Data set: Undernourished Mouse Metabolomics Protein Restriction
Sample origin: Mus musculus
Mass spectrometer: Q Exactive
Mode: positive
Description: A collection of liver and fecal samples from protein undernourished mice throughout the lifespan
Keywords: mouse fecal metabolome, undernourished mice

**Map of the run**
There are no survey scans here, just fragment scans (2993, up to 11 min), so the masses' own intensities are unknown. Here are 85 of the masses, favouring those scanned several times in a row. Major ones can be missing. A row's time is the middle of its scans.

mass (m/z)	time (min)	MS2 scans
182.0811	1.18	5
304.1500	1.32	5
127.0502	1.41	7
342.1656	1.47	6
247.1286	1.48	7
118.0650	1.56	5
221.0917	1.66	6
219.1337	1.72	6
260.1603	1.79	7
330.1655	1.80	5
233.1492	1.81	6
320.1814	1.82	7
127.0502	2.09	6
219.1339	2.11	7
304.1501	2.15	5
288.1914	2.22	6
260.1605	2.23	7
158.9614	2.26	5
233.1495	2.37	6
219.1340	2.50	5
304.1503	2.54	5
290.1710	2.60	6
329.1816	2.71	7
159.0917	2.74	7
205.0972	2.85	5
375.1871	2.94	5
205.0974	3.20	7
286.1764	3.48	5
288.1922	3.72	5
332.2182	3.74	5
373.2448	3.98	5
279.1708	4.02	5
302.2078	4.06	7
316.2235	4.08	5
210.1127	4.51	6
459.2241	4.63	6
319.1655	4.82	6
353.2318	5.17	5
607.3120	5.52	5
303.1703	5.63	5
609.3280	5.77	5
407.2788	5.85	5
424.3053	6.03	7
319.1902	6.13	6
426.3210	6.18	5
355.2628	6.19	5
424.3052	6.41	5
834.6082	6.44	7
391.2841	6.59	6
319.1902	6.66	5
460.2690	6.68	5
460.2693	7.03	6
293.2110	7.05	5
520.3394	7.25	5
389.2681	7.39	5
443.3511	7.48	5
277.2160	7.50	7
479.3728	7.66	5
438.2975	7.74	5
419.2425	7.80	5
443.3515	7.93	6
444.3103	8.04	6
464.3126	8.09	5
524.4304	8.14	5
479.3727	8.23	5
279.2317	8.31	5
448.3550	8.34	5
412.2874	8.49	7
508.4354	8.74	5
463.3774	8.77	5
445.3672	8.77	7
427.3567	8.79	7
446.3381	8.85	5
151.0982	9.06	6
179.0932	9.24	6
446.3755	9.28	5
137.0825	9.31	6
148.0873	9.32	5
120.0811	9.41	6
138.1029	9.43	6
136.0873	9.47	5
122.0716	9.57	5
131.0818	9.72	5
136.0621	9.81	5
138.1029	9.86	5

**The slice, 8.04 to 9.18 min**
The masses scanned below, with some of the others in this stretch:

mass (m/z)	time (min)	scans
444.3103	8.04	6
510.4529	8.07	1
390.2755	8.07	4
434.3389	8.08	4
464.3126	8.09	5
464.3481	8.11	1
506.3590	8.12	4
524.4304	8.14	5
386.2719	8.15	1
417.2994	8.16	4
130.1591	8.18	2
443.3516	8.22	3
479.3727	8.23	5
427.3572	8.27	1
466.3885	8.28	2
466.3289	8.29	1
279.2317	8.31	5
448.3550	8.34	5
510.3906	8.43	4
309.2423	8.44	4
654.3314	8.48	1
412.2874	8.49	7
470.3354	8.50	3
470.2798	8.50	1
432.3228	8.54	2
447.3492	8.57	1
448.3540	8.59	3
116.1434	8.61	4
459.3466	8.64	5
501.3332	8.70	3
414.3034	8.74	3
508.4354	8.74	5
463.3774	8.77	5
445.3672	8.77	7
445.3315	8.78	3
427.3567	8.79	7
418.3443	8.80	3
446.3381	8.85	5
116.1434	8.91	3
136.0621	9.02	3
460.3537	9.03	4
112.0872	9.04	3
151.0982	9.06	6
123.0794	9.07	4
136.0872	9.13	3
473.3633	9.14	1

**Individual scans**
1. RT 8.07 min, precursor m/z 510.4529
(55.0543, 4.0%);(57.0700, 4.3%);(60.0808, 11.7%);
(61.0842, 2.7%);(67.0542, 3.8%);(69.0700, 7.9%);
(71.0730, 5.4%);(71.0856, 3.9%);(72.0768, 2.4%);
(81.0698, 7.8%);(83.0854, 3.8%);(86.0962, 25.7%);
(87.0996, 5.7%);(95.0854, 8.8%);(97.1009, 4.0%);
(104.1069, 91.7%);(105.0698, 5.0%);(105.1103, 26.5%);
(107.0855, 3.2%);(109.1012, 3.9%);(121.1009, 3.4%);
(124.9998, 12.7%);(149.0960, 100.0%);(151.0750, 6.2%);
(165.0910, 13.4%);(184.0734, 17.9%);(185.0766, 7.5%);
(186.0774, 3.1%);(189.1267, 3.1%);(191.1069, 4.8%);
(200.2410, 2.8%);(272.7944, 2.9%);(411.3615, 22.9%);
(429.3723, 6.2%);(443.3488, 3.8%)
Fragments with one fitting formula: 149.0960 C10H13O+, 104.1069 C5H14NO+, 95.0854 C7H11+, 86.0962 C5H12N+, 81.0698 C6H9+, 69.0700 C5H9+, 60.0808 C3H10N+. Possible markers: 104.1069 (choline). Tentative formulas, best first: C31H60NO4+ 0.49. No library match.

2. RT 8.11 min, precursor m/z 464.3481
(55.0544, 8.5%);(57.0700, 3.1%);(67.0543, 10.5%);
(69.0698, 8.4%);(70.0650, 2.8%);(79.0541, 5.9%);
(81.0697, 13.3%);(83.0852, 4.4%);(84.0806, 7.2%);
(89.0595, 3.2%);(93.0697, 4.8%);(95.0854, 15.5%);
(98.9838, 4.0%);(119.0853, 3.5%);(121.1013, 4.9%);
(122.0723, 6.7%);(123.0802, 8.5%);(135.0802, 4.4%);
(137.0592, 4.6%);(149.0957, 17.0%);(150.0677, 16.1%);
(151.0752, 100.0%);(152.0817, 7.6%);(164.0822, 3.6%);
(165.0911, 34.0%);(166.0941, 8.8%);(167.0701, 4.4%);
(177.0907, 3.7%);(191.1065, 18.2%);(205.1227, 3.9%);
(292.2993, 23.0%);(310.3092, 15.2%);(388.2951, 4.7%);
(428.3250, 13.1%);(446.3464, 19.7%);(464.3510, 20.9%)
Best ion formula, uncertain: C24H51NO5P+. Another ion of the same compound would help confirm this. Estimated probability 0.55.
Assigned peaks: m/z 464.3510 C24H51NO5P+ (precursor); m/z 310.3092 C20H40NO+; m/z 292.2993 C20H38N+; m/z 191.1065 C12H15O2+; m/z 165.0911 C10H13O2+; m/z 151.0752 C9H11O2+; m/z 149.0957 C10H13O+; m/z 137.0592 C8H9O2+; m/z 135.0802 C9H11O+; m/z 123.0802 C8H11O+; m/z 121.1013 C9H13+; m/z 95.0854 C7H11+; m/z 93.0697 C7H9+; m/z 84.0806 C5H10N+; m/z 83.0852 C6H11+; m/z 81.0697 C6H9+; m/z 79.0541 C6H7+; m/z 69.0698 C5H9+; m/z 67.0543 C5H7+; m/z 55.0544 C4H7+

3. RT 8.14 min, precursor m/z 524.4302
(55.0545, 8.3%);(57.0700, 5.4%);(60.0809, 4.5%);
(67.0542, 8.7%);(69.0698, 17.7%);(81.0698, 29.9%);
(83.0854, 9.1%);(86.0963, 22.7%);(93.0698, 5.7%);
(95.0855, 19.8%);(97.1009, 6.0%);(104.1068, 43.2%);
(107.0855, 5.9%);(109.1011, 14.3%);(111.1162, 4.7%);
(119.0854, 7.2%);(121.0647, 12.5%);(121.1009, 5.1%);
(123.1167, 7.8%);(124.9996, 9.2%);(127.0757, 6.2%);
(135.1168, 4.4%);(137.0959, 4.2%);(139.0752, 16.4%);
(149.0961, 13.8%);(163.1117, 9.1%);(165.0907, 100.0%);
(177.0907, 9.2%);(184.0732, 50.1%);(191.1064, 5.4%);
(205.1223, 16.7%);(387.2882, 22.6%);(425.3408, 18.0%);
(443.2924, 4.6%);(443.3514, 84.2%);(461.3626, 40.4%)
Fragments with one fitting formula: 163.1117 C11H15O+, 149.0961 C10H13O+, 127.0757 C7H11O2+, 123.1167 C9H15+, 121.1009 C9H13+, 121.0647 C8H9O+, 119.0854 C9H11+, 109.1011 C8H13+, 107.0855 C8H11+, 104.1068 C5H14NO+, 97.1009 C7H13+, 95.0855 C7H11+, 93.0698 C7H9+, 86.0963 C5H12N+, 83.0854 C6H11+, 81.0698 C6H9+, 69.0698 C5H9+, 67.0542 C5H7+, 57.0700 C4H9+, 55.0545 C4H7+. Possible markers: 104.1068 (choline). No confident formula. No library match.

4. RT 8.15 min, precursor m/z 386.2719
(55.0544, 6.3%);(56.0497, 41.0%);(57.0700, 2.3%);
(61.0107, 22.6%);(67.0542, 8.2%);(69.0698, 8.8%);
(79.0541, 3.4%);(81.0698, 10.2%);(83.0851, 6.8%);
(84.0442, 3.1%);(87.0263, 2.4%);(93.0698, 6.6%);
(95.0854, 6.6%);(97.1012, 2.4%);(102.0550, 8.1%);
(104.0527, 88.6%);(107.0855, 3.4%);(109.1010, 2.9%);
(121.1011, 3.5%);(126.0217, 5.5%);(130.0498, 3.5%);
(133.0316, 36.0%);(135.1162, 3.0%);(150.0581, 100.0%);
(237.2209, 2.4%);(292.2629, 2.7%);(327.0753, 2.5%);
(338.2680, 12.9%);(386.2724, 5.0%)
FA 16:1 amide of methionine, C21H39NO3S, [M+H]+ (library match).
Assigned peaks: m/z 386.2724 C21H40NO3S+ (precursor); m/z 338.2680 C20H36NO3+ loss of CH4S; m/z 292.2629 C19H34NO+ loss of C2H6O2S; m/z 237.2209 C16H29O+; m/z 150.0581 C5H12NO2S+; m/z 135.1162 C10H15+; m/z 133.0316 C5H9O2S+; m/z 121.1011 C9H13+; m/z 109.1010 C8H13+; m/z 107.0855 C8H11+; m/z 104.0527 C4H10NS+; m/z 102.0550 C4H8NO2+; m/z 97.1012 C7H13+; m/z 95.0854 C7H11+; m/z 93.0698 C7H9+; m/z 87.0263 C4H7S+; m/z 83.0851 C6H11+; m/z 81.0698 C6H9+; m/z 79.0541 C6H7+; m/z 69.0698 C5H9+; m/z 67.0542 C5H7+; m/z 61.0107 C2H5S+; m/z 57.0700 C4H9+; m/z 56.0497 C3H6N+; m/z 55.0544 C4H7+

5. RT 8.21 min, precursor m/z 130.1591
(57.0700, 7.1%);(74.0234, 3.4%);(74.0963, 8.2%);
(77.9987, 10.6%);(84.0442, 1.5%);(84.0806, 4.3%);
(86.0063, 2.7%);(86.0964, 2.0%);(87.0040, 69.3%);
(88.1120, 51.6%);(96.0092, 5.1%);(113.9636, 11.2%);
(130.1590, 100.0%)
Ion formula C8H20N+; adduct and structure open.

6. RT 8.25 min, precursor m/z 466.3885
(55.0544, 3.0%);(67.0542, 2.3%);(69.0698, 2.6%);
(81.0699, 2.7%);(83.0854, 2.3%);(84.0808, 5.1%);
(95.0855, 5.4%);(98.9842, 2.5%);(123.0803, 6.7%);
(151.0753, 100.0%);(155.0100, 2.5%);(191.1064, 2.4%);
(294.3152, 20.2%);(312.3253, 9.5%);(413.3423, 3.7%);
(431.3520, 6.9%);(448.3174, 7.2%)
Tentative formulas, best first: C28H52NO4+ 0.79. Assuming C28H52NO4+: assigned product ions: 431.3520 C28H47O3+, 312.3253 C20H42NO+, 294.3152 C20H40N+, 151.0753 C9H11O2+, 123.0803 C8H11O+, 95.0855 C7H11+, 84.0808 C5H10N+. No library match.

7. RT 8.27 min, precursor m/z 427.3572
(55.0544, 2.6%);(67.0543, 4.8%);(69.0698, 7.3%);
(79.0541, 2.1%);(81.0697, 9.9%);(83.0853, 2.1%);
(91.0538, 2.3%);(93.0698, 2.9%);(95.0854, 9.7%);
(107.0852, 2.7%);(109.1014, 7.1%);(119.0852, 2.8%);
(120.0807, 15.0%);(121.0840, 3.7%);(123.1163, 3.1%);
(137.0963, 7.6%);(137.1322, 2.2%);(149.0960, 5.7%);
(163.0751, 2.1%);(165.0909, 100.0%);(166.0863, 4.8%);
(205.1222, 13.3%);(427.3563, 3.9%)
Tentative formulas, best first: C29H47O2+ 0.72. Assuming C29H47O2+: assigned ions: 205.1222 C13H17O2+, 165.0909 C10H13O2+, 149.0960 C10H13O+, 137.0963 C9H13O+, 109.1014 C8H13+, 95.0854 C7H11+, 81.0697 C6H9+, 69.0698 C5H9+, 67.0543 C5H7+. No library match. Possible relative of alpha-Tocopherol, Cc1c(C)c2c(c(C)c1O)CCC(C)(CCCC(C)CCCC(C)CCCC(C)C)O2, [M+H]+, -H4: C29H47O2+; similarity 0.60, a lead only.

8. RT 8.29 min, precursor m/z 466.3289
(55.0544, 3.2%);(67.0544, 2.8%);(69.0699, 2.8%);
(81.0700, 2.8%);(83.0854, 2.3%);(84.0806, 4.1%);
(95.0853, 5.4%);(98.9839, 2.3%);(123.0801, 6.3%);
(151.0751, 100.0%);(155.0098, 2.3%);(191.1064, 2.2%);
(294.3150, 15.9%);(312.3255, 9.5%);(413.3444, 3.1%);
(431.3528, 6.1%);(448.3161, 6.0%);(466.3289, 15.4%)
Tentatively the lipid LPE O-18:1 (C23H48NO6P, [M+H]+). Estimated probability 0.69.
Assigned peaks: m/z 466.3289 C23H49NO6P+ (precursor); m/z 448.3161 C23H47NO5P+ loss of H2O; m/z 312.3255 C20H42NO+; m/z 294.3150 C20H40N+; m/z 151.0751 C9H11O2+; m/z 123.0801 C8H11O+; m/z 95.0853 C7H11+; m/z 84.0806 C5H10N+

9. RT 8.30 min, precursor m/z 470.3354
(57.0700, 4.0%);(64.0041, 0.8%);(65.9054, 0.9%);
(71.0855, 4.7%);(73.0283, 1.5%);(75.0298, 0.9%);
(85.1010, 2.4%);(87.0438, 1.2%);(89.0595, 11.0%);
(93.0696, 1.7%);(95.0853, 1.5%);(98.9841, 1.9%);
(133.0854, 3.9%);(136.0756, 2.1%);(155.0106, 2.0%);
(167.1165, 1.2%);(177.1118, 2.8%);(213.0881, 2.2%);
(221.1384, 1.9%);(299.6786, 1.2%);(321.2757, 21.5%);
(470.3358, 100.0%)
Fragments with one fitting formula: 136.0756 C8H10NO+, 95.0853 C7H11+, 93.0696 C7H9+, 89.0595 C4H9O2+, 87.0438 C4H7O2+, 85.1010 C6H13+, 73.0283 C3H5O2+, 71.0855 C5H11+, 57.0700 C4H9+. Possible markers: 89.0595 (polyethylene glycol unit). No confident formula. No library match.

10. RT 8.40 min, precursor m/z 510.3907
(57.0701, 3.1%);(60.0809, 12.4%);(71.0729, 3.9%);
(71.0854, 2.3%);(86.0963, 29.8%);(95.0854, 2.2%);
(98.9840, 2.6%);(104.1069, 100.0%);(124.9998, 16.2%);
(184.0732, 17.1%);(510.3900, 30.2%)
Ion C26H57NO6P+, likely [M+H]+ of C26H56NO6P; structure open. Estimated probability 0.91.
Assigned peaks: m/z 510.3900 C26H57NO6P+ (precursor); m/z 184.0732 C5H15NO4P+; m/z 124.9998 C2H6O4P+; m/z 104.1069 C5H14NO+; m/z 86.0963 C5H12N+; m/z 60.0809 C3H10N+

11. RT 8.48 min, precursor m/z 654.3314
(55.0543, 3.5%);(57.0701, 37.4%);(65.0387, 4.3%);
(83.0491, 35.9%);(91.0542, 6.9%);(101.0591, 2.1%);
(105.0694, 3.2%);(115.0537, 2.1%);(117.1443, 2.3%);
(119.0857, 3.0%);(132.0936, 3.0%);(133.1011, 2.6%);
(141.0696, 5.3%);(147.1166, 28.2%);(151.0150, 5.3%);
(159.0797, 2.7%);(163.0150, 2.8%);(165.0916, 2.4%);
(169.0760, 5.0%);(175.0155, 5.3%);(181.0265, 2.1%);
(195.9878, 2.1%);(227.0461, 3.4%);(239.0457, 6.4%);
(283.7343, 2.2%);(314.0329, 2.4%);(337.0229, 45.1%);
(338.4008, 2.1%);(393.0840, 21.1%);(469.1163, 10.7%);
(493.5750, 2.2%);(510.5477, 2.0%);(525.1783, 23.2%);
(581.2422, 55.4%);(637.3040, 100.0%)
[M+NH4]+ of C33H50O8P2; best candidate, uncertain: CC(C)(C)c1ccc(OP2(=O)OCC3(CO2)COP(=O)(Oc2ccc(C(C)(C)C)cc2C(C)(C)C)OC3)c(C(C)(C)C)c1. Estimated probability 0.51.
Assigned peaks: m/z 637.3040 C33H51O8P2+ loss of NH3; m/z 581.2422 C29H43O8P2+ loss of C4H11N; m/z 525.1783 C25H35O8P2+; m/z 469.1163 C21H27O8P2+; m/z 393.0840 C15H23O8P2+; m/z 337.0229 C11H15O8P2+; m/z 239.0457 C11H12O4P+; m/z 175.0155 C6H8O4P+; m/z 151.0150 C4H8O4P+; m/z 147.1166 C11H15+; m/z 141.0696 C11H9+; m/z 91.0542 C7H7+; m/z 83.0491 C5H7O+; m/z 65.0387 C5H5+; m/z 57.0701 C4H9+
Possible structures for C33H50O8P2 [M+NH4]+ (probability): CC(C)(C)c1ccc(OP2(=O)OCC3(CO2)COP(=O)(Oc2ccc(C(C)(C)C)cc2C(C)(C)C)OC3)c(C(C)(C)C)c1, p=0.51; other, p=0.49

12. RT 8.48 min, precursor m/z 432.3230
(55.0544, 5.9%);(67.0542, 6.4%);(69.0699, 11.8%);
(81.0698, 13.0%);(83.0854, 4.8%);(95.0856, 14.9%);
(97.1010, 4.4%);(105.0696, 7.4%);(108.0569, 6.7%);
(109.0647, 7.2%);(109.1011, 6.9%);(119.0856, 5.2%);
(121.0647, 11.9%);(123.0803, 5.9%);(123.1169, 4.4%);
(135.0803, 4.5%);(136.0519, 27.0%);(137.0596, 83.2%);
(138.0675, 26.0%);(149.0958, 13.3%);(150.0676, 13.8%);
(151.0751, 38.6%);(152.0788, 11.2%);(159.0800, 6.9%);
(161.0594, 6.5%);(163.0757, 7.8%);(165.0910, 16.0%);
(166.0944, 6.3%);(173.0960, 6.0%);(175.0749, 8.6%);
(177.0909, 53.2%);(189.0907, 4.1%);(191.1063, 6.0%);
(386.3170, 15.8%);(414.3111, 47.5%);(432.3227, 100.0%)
Neutral losses: H2O to 414.3111, CH2O2 to 386.3170. Tentative formulas, best first: C25H42N3O3+ 0.75. If right, neutral C25H41N3O3, [M+H]+. Assuming C25H42N3O3+: fragments: 414.3111 C25H40N3O2+, 386.3170 C24H40N3O+, 191.1063 C12H15O2+, 189.0907 C12H13O2+, 177.0909 C11H13O2+, 175.0749 C11H11O2+, 173.0960 C12H13O+, 165.0910 C10H13O2+, 163.0757 C10H11O2+, 161.0594 C10H9O2+, 159.0800 C11H11O+, 151.0751 C9H11O2+, 149.0958 C10H13O+, 137.0596 C8H9O2+, 135.0803 C9H11O+, 123.1169 C9H15+, 123.0803 C8H11O+, 121.0647 C8H9O+, 119.0856 C9H11+, 109.1011 C8H13+, 109.0647 C7H9O+, 105.0696 C8H9+, 97.1010 C7H13+, 95.0856 C7H11+, 83.0854 C6H11+, 81.0698 C6H9+, 69.0699 C5H9+, 67.0542 C5H7+, 55.0544 C4H7+. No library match.

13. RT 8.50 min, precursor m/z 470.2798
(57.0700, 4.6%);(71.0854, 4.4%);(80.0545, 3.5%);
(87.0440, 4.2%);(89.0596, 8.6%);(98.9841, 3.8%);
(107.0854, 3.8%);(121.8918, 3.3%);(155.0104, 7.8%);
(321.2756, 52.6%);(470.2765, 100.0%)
Fragments with one fitting formula: 107.0854 C8H11+, 89.0596 C4H9O2+, 87.0440 C4H7O2+, 71.0854 C5H11+, 57.0700 C4H9+. Possible markers: 89.0596 (polyethylene glycol unit). No confident formula. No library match.

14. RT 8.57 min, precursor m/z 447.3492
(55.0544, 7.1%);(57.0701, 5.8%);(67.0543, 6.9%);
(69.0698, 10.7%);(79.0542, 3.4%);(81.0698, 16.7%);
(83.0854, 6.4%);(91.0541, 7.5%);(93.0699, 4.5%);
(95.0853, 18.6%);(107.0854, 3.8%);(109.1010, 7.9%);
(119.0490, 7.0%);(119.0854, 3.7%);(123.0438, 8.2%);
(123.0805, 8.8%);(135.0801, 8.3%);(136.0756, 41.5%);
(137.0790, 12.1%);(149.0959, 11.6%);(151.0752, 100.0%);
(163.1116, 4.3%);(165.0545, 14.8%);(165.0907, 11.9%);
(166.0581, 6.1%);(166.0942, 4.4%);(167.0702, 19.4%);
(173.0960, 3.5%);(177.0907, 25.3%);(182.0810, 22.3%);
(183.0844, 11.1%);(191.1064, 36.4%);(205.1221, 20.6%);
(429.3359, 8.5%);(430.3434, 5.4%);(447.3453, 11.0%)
Ion C28H47O4+, likely [M+H]+ of C28H46O4; structure open. Estimated probability 0.74. Likely class: Prenol lipids. This scan alone may not settle the call.
Assigned peaks: m/z 447.3453 C28H47O4+ (precursor); m/z 429.3359 C28H45O3+ loss of H2O; m/z 205.1221 C13H17O2+; m/z 191.1064 C12H15O2+; m/z 177.0907 C11H13O2+; m/z 167.0702 C9H11O3+; m/z 165.0907 C10H13O2+; m/z 165.0545 C9H9O3+; m/z 163.1116 C11H15O+; m/z 151.0752 C9H11O2+; m/z 149.0959 C10H13O+; m/z 135.0801 C9H11O+; m/z 123.0805 C8H11O+; m/z 123.0438 C7H7O2+; m/z 119.0490 C8H7O+; m/z 109.1010 C8H13+; m/z 95.0853 C7H11+; m/z 93.0699 C7H9+; m/z 91.0541 C7H7+; m/z 83.0854 C6H11+; m/z 81.0698 C6H9+; m/z 69.0698 C5H9+; m/z 67.0543 C5H7+; m/z 57.0701 C4H9+; m/z 55.0544 C4H7+
Possible structures for C28H46O4 [M+H]+ (probability): 13'-Carboxy-gamma-tocopherol, Cc1c(O)cc2c(c1C)OC(C)(CCCC(C)CCCC(C)CCCC(C)C(=O)O)CC2, p=0.46; CC1=C(C)C(=O)C(CCC(C)CCCC(C)CCCC(C)CCCC(C)C(=O)O)=CC1=O, p=0.06; COc1cc(C)c2c(c1)CCC(C)(CCCC(C)CCCC(C)CCCC(C)C(=O)O)O2, p=0.03; other, p=0.45

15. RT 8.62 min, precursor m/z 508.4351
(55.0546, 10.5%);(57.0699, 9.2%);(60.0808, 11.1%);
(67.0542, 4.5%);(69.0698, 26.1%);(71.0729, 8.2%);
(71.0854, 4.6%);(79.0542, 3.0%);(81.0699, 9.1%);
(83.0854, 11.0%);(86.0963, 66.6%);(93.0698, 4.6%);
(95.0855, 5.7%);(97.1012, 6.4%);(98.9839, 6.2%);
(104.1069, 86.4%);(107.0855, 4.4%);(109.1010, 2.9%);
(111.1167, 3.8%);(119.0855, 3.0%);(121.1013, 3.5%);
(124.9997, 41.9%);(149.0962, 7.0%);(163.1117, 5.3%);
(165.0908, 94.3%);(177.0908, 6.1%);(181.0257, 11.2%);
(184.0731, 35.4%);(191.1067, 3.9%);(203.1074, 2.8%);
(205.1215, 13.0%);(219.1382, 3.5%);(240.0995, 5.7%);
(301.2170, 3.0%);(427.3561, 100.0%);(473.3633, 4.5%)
Tentative formulas, best first: C31H58NO4+ 0.67. Assuming C31H58NO4+: peaks explained: 427.3561 C29H47O2+, 205.1215 C13H17O2+, 177.0908 C11H13O2+, 165.0908 C10H13O2+, 163.1117 C11H15O+, 149.0962 C10H13O+, 107.0855 C8H11+, 97.1012 C7H13+, 95.0855 C7H11+, 93.0698 C7H9+, 83.0854 C6H11+, 81.0699 C6H9+, 71.0854 C5H11+, 69.0698 C5H9+, 67.0542 C5H7+, 57.0699 C4H9+, 55.0546 C4H7+. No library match.

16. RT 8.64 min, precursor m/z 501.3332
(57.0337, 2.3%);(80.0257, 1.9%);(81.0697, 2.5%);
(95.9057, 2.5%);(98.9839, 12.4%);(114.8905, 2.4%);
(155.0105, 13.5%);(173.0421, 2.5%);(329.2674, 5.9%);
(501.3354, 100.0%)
Ion C29H50KO4+, likely [M+K]+ of C29H50O4; structure open. Another ion of the same compound would help confirm this. Estimated probability 0.86.
Assigned peaks: m/z 501.3354 C29H50KO4+ (precursor); m/z 329.2674 C19H37O4+; m/z 155.0105 C5H8KO3+; m/z 98.9839 C2H4KO2+; m/z 81.0697 C6H9+; m/z 80.0257 C5H4O+•; m/z 57.0337 C3H5O+

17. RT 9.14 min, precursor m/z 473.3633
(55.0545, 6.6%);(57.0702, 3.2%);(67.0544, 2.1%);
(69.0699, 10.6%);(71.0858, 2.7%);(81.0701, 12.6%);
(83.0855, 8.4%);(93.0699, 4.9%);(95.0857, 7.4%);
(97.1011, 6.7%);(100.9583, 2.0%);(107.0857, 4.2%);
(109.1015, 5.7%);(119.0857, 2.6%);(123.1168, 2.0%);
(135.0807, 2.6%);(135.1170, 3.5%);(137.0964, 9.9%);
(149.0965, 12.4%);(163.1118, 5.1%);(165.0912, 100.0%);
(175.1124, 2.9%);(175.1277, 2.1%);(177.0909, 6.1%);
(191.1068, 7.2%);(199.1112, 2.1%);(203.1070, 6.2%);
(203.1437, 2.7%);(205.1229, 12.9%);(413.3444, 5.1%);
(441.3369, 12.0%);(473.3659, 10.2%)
Neutral losses: CH4O to 441.3369. Tentative formulas, best first: C30H49O4+ 0.79. Assuming C30H49O4+: assigned product ions: 441.3369 C29H45O3+, 205.1229 C13H17O2+, 203.1070 C13H15O2+, 191.1068 C12H15O2+, 177.0909 C11H13O2+, 165.0912 C10H13O2+, 163.1118 C11H15O+, 149.0965 C10H13O+, 137.0964 C9H13O+, 109.1015 C8H13+, 107.0857 C8H11+, 97.1011 C7H13+, 95.0857 C7H11+, 93.0699 C7H9+, 83.0855 C6H11+, 81.0701 C6H9+, 69.0699 C5H9+, 55.0545 C4H7+. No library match.

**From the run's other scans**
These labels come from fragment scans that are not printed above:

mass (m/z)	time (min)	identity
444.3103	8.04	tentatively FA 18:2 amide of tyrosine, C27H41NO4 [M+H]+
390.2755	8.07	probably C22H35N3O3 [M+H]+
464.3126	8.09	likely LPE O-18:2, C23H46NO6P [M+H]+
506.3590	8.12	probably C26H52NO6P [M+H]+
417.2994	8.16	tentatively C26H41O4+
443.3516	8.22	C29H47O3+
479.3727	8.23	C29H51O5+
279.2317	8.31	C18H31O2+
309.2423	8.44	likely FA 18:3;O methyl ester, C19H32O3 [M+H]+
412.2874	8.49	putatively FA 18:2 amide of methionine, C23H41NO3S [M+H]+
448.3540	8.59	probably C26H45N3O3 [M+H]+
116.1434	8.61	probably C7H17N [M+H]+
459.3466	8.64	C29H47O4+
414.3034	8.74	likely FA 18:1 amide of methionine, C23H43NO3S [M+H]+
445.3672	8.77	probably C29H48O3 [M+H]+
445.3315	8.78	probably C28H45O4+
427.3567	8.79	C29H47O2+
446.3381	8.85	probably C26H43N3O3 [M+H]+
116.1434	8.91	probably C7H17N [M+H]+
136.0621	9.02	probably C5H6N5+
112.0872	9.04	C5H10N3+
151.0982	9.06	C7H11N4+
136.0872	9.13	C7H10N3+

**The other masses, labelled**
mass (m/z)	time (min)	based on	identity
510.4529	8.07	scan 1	unassigned
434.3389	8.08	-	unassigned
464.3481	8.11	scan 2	tentatively C24H51NO5P+
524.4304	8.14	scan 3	unassigned
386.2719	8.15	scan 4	putatively FA 16:1 amide of methionine, C21H39NO3S [M+H]+
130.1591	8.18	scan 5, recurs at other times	probably C8H20N+ (perhaps background, or a peak's tail)
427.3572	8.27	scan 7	unassigned
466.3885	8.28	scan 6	unassigned
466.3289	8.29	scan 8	tentatively LPE O-18:1, C23H48NO6P [M+H]+
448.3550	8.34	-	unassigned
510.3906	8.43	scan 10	probably C26H56NO6P [M+H]+
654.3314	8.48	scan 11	tentatively CC(C)(C)c1ccc(OP2(=O)OCC3(CO2)COP(=O)(Oc2ccc(C(C)(C)C)cc2C(C)(C)C)OC3)c(C(C)(C)C)c1, C33H50O8P2 [M+NH4]+, usually a lab contaminant
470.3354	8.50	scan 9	unassigned
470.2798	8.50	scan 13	unassigned
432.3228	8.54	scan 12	unassigned
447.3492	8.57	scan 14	probably C28H46O4 [M+H]+
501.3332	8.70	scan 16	probably C29H50O4 [M+K]+
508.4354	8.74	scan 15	unassigned
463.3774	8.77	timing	probably [M+H]+ of the molecule that gives 501.3332 (C29H50O4)
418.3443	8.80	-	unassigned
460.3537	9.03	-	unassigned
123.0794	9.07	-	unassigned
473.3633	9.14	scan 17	unassigned

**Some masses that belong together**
- At 8.70 min, 2 masses probably come from one molecule, C29H50O4: 501.3332 [M+K]+ and 463.3774 [M+H]+.